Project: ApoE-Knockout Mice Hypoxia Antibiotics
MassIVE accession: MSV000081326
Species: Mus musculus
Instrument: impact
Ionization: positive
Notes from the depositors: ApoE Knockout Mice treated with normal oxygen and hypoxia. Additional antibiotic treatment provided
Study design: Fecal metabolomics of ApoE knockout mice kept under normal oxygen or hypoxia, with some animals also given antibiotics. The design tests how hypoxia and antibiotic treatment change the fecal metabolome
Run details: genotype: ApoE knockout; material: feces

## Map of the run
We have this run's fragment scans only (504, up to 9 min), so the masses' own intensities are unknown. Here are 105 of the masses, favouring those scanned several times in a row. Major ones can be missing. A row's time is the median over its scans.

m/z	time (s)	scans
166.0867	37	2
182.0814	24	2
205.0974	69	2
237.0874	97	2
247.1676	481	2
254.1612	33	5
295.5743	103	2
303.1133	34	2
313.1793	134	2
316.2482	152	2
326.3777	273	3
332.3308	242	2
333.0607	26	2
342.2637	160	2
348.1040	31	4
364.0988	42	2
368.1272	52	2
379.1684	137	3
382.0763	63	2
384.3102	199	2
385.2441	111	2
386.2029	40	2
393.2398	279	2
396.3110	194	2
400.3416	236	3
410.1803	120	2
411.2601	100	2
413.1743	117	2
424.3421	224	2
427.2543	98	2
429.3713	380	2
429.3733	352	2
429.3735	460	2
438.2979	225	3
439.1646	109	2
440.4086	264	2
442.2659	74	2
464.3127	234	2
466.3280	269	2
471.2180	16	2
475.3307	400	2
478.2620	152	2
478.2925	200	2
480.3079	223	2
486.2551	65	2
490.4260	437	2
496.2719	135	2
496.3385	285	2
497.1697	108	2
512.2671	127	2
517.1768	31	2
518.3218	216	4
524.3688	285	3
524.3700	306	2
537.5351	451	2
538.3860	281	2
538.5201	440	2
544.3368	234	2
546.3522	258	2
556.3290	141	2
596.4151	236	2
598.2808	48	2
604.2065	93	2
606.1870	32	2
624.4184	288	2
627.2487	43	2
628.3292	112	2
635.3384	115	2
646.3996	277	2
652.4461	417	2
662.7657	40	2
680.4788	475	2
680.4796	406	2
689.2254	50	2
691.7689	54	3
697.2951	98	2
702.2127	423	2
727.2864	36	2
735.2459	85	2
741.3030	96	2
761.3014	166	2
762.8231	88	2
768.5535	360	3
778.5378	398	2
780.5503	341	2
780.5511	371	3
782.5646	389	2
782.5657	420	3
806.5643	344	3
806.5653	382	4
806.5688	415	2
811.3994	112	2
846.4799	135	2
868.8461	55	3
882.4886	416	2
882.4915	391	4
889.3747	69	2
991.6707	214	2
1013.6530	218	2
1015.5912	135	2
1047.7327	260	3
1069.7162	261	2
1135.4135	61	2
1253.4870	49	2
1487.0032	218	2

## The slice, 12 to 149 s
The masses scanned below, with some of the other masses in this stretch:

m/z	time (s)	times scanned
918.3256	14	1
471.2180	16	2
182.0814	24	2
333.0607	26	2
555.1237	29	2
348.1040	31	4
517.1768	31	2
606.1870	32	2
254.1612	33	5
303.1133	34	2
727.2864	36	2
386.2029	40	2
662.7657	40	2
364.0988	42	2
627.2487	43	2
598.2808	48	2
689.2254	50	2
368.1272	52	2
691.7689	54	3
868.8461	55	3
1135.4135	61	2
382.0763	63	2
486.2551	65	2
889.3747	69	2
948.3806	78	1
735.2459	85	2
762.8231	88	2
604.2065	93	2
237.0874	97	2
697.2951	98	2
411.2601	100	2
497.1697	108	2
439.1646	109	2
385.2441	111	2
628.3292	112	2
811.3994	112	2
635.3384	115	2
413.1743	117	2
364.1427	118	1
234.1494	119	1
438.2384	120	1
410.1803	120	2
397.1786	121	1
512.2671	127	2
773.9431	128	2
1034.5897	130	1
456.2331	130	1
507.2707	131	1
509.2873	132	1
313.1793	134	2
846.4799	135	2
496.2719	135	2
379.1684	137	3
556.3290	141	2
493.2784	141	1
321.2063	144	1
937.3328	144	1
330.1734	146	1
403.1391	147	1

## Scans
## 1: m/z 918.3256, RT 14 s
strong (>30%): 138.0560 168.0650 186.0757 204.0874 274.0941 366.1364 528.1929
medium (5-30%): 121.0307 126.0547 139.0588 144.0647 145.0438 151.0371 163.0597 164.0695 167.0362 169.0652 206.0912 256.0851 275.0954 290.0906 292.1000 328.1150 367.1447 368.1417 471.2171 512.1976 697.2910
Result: Ion formula probably C40H56NO23+. Estimated probability 0.56.

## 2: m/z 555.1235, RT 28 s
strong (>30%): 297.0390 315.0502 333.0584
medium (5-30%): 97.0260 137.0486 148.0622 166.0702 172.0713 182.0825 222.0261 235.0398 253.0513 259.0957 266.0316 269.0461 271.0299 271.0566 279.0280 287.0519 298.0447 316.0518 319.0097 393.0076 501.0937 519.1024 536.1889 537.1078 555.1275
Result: Losses from the precursor: 2 H2O to 519.1024. Small ions: 172.0713 C6H10N3O3+. Candidate ion formulas, none certain: C20H24N6O11P+, score 0.17.

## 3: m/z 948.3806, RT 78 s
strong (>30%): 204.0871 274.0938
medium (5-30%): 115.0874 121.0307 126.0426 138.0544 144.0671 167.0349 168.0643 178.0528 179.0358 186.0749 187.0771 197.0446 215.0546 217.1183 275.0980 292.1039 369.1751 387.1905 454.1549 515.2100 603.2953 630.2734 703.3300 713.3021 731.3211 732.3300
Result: Small ions: 115.0874 C5H11N2O+.

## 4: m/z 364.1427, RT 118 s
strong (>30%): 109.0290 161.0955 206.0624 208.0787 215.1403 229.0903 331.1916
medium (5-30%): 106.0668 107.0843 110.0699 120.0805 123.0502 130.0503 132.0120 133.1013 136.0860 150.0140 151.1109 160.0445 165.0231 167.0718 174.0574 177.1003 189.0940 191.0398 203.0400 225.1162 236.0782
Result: Likely formula C15H25NO7S ([M+H]+, ion C15H26NO7S+). A better scan would help confirm this. Estimated probability 0.84.
Possible structures for C15H25NO7S [M+H]+ (probability):
NC(CSC(CC(=O)CCCCCCCC(=O)O)C(=O)O)C(=O)O (in silico), p=10%
NC(CSC(CC(=O)O)C(=O)CCCCCCCC(=O)O)C(=O)O (in silico), p=3%
none of these, p=87%

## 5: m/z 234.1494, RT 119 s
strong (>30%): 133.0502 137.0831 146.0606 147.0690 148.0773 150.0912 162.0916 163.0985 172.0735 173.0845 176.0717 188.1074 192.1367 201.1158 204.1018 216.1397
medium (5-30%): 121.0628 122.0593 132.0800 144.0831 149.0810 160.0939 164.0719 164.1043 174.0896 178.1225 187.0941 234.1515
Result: Losses from the precursor: H2O to 216.1397, C2H6O to 188.1074. The ion is C14H20NO2+. Estimated probability 0.99.

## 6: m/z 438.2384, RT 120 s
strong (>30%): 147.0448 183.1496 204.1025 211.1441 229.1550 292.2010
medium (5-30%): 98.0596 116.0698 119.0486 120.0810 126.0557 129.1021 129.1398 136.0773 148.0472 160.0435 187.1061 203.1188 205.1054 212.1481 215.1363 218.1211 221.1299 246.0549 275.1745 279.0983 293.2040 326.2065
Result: Likely Dicoumaroyl Spermidine, O=C(C=Cc1ccc(O)cc1)NCCCCNCCCNC(=O)C=Cc1ccc(O)cc1 or a close isomer (C25H31N3O4, [M+H]+). Estimated probability 0.79.
Possible structures for C25H31N3O4 [M+H]+ (probability):
Dicoumaroyl Spermidine, O=C(C=Cc1ccc(O)cc1)NCCCCNCCCNC(=O)C=Cc1ccc(O)cc1, p=41%
O=C1CC(c2ccc(O)cc2)NCCCN(C(=O)C=Cc2ccc(O)cc2)CCCCN1, p=21%
none of these, p=38%

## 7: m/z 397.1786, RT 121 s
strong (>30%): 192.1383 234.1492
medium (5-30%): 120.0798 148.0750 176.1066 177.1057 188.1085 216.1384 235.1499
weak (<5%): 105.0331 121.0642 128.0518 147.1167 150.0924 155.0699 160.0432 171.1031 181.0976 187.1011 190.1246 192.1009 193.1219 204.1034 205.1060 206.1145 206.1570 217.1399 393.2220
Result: Ion formula probably C19H29N2O5S+. Estimated probability 0.56.

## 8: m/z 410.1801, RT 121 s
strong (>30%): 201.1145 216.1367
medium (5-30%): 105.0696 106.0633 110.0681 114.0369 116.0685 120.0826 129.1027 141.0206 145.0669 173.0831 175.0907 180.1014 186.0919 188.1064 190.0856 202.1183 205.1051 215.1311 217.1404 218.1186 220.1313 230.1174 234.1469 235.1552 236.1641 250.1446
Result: Losses from the precursor: C6H8O6 to 234.1469. Ion formula probably C20H28NO8+. A better scan would help confirm this. Estimated probability 0.71.

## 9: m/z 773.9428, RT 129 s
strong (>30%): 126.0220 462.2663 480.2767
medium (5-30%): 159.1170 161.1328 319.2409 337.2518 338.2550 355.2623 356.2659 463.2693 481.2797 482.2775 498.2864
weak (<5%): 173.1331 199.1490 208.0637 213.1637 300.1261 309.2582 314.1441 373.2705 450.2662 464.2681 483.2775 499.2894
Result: Small ions: 161.1328 C12H17+, 159.1170 C12H15+.

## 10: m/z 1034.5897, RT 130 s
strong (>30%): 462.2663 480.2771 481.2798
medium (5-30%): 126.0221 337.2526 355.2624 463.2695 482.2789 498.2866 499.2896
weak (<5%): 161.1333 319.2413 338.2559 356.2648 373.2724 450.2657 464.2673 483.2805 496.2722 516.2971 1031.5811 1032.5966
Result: Likely formula C23H44N2O8S ([2M+NH4]+, ion C46H92N5O16S2+). This ion alone may not settle the call. Estimated probability 0.72.

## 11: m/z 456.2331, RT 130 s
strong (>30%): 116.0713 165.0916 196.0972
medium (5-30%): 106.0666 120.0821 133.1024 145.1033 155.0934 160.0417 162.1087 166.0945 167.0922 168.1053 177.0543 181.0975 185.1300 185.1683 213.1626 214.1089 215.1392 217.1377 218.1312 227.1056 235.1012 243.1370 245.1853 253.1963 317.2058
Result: Small ions: 133.1024 C10H13+, 120.0821 C8H10N+, 116.0713 C5H10NO2+.

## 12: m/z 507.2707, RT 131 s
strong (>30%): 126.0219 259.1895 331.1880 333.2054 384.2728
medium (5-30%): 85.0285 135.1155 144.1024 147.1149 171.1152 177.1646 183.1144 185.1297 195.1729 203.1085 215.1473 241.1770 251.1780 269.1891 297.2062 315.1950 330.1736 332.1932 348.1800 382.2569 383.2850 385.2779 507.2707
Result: Ion formula probably C23H43N2O8S+. A better scan would help confirm this. Estimated probability 0.68.

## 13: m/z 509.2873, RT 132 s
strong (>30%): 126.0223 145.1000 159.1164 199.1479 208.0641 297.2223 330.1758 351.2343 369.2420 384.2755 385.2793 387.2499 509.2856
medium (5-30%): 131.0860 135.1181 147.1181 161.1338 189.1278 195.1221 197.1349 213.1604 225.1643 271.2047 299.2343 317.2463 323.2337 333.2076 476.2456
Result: Elutes with scan 10, and together they fit one molecule, C23H44N2O8S, as [2M+NH4]+ there and [M+H]+ here. The ion is then C23H45N2O8S+.
Possible structures for C23H44N2O8S [M+H]+ (probability):
C[N+](C)(C)CC(CC(=O)[O-])OC(=O)CCCCCCCCCCCCC(=O)NCCS(=O)(=O)O (in silico), p=18%
none of these, p=82%

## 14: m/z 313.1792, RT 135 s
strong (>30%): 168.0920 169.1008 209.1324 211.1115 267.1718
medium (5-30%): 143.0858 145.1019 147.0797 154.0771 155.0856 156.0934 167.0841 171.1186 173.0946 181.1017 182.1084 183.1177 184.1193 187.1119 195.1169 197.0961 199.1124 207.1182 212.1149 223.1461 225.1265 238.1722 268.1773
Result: Likely formula C20H24O3 ([M+H]+, ion C20H25O3+). Estimated probability 0.84.
Possible structures for C20H24O3 [M+H]+ (probability):
CCc1c(C)ccc2c1C(=O)CC1C3(C)CCCC21COC3=O, p=26%
C=C(C)c1ccc2c(c1)C(=O)CC1C(C)(C(=O)O)CCCC21C (in silico), p=8%
CCc1c(C)ccc2c1C(=O)CC1C3(C)CCCC21OCC3=O, p=4%
none of these, p=62%

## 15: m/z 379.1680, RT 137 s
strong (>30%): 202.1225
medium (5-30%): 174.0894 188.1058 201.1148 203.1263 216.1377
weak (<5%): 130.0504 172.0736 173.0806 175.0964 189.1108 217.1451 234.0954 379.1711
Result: Likely formula C19H26N2O4S ([M+H]+, ion C19H27N2O4S+). A better scan would help confirm this. Estimated probability 0.73.

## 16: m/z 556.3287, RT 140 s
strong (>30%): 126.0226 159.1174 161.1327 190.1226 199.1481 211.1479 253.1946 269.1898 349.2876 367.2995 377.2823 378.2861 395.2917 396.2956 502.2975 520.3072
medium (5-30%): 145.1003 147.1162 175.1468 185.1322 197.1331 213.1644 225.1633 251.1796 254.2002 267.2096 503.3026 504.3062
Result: Losses from the precursor: 2 H2O to 520.3072, 3 H2O to 502.2975. Likely formula C29H49NO7S ([M+H]+, ion C29H50NO7S+). Estimated probability 0.85.
Possible structures for C29H49NO7S [M+H]+ (probability):
CC(=CCCC(C)C1CCC2C3C(O)C(O)C4CC(O)CCC4(C)C3CCC12C)C(=O)NCCS(=O)(=O)O (in silico), p=7%
CC(CCCC(C)C1CCC2C3C(=O)CC4CC(O)CCC4(C)C3CC(O)C12C)C(=O)NCCS(=O)(=O)O (in silico), p=3%
none of these, p=90%

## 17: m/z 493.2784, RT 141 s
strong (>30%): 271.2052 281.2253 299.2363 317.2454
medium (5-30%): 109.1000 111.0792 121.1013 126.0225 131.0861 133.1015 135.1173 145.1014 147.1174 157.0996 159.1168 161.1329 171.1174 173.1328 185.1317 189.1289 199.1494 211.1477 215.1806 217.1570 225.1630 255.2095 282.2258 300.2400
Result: Losses from the precursor: C6H8O6 to 317.2454. Ion formula probably C27H41O8+. Estimated probability 0.73.
Possible structures (probability):
CC(=O)C1CCC2C3CC=C4CC(OC5OC(C(=O)O)C(O)C(O)C5O)CCC4(C)C3CCC12C as [M+H]+ (in silico), p=9%
17alpha-hydroxypregnanolone glucuronide, CC(=O)C1(O)CCC2C3CCC4CC(OC5OC(C(=O)O)C(O)C(O)C5O)CCC4(C)C3CCC21C as [M+H-H2O]+, p=3%
none of these, p=88%

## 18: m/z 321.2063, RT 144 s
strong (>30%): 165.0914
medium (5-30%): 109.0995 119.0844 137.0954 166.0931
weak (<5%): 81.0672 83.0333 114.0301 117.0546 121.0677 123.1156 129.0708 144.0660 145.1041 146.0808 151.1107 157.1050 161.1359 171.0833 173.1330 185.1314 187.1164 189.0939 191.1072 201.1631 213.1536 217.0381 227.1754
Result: Tentatively 5'-Carboxy-alpha-chromanol, Cc1c(C)c2c(c(C)c1O)CCC(C)(CCCC(C)C(=O)O)O2 (C19H28O4, [M+H]+). A better scan would help confirm this. Estimated probability 0.62.
Possible structures for C19H28O4 [M+H]+ (probability):
5'-Carboxy-alpha-chromanol, Cc1c(C)c2c(c(C)c1O)CCC(C)(CCCC(C)C(=O)O)O2, p=62%
Cc1c(C)c2c(c(C)c1O)CCC(C)(CCC(=O)OC(C)C)O2, p=6%
none of these, p=32%

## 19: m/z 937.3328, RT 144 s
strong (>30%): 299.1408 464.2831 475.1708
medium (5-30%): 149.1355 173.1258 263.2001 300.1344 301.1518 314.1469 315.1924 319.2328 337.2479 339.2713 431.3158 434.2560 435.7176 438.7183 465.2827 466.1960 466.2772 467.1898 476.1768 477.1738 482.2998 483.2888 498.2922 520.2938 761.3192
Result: [M+H]+ of C45H52N4O18; a weak lead is Bilirubin diglucuronide, C=CC1=C(C)C(=Cc2[nH]c(Cc3[nH]c(C=C4NC(=O)C(C)=C4C=C)c(C)c3CCC(=O)OC3OC(C(=O)O)C(O)C(O)C3O)c(CCC(=O)OC3OC(C(=O)O)C(O)C(O)C3O)c2C)NC1=O or something close to it. Estimated probability 0.50.
Possible structures for C45H52N4O18 [M+H]+ (probability):
Bilirubin diglucuronide, C=CC1=C(C)C(=Cc2[nH]c(Cc3[nH]c(C=C4NC(=O)C(C)=C4C=C)c(C)c3CCC(=O)OC3OC(C(=O)O)C(O)C(O)C3O)c(CCC(=O)OC3OC(C(=O)O)C(O)C(O)C3O)c2C)NC1=O, p=34%
none of these, p=66%

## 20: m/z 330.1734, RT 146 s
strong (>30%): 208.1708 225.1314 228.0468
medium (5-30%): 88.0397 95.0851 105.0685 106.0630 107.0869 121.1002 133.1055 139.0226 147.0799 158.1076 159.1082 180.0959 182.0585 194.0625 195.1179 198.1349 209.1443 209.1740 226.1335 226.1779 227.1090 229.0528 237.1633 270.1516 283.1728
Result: Ion formula probably C16H28NO4S+. Estimated probability 0.54.

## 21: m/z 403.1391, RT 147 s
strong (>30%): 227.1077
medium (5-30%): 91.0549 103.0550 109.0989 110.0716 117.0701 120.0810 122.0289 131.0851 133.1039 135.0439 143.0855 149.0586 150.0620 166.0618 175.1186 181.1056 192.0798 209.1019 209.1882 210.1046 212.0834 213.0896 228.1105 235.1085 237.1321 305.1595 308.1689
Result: Losses from the precursor: C6H8O6 to 227.1077. Small ions: 143.0855 C11H11+, 120.0810 C8H10N+, 117.0701 C9H9+, 103.0550 C8H7+, 91.0549 C7H7+.

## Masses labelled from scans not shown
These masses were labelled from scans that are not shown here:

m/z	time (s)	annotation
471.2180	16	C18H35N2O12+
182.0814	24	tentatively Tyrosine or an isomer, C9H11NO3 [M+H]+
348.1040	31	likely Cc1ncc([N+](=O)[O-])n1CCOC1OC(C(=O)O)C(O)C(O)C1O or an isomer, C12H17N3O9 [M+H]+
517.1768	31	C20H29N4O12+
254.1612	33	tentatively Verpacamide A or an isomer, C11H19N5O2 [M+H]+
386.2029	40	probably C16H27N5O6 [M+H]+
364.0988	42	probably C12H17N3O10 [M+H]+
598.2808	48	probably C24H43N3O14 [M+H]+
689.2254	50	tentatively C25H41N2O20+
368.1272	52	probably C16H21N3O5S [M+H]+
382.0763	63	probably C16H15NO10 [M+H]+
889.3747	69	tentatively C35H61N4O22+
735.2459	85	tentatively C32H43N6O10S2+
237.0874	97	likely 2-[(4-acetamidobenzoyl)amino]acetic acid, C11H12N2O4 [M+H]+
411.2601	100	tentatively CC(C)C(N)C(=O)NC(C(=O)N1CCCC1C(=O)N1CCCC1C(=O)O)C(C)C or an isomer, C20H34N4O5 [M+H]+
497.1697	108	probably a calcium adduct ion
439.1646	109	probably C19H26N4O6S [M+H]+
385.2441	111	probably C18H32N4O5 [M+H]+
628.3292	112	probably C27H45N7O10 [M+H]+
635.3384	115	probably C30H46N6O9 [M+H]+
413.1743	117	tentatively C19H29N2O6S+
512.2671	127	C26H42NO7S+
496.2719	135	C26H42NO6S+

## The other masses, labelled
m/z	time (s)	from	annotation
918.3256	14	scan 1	tentatively C40H56NO23+
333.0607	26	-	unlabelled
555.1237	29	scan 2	unlabelled
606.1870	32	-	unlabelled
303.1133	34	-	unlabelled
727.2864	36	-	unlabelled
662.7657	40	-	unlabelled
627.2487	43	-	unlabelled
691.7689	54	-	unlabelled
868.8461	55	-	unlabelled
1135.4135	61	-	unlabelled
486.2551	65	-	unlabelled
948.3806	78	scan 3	unlabelled
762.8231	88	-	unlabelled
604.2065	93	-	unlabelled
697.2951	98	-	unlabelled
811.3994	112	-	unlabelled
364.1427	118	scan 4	probably C15H25NO7S [M+H]+
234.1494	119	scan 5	C14H20NO2+
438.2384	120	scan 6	likely Dicoumaroyl Spermidine or an isomer, C25H31N3O4 [M+H]+
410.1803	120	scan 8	tentatively C20H28NO8+
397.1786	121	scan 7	tentatively C19H29N2O5S+
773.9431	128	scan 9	unlabelled
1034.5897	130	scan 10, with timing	probably [2M+NH4]+ of the molecule that gives 509.2873 (C23H44N2O8S)
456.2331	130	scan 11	unlabelled
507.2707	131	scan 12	tentatively C23H43N2O8S+
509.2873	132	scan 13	probably C23H44N2O8S [M+H]+
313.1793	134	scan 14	probably C20H24O3 [M+H]+
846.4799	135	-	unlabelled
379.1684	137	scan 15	probably C19H26N2O4S [M+H]+
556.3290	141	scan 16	probably C29H49NO7S [M+H]+
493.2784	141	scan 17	tentatively C27H41O8+
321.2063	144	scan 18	tentatively 5'-Carboxy-alpha-chromanol, C19H28O4 [M+H]+
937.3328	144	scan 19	tentatively Bilirubin diglucuronide or an isomer, C45H52N4O18 [M+H]+
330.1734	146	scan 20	tentatively C16H28NO4S+
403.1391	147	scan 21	unlabelled

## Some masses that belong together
- At 132 s, 2 masses probably come from one molecule, C23H44N2O8S: 509.2873 [M+H]+ and 1034.5897 [2M+NH4]+.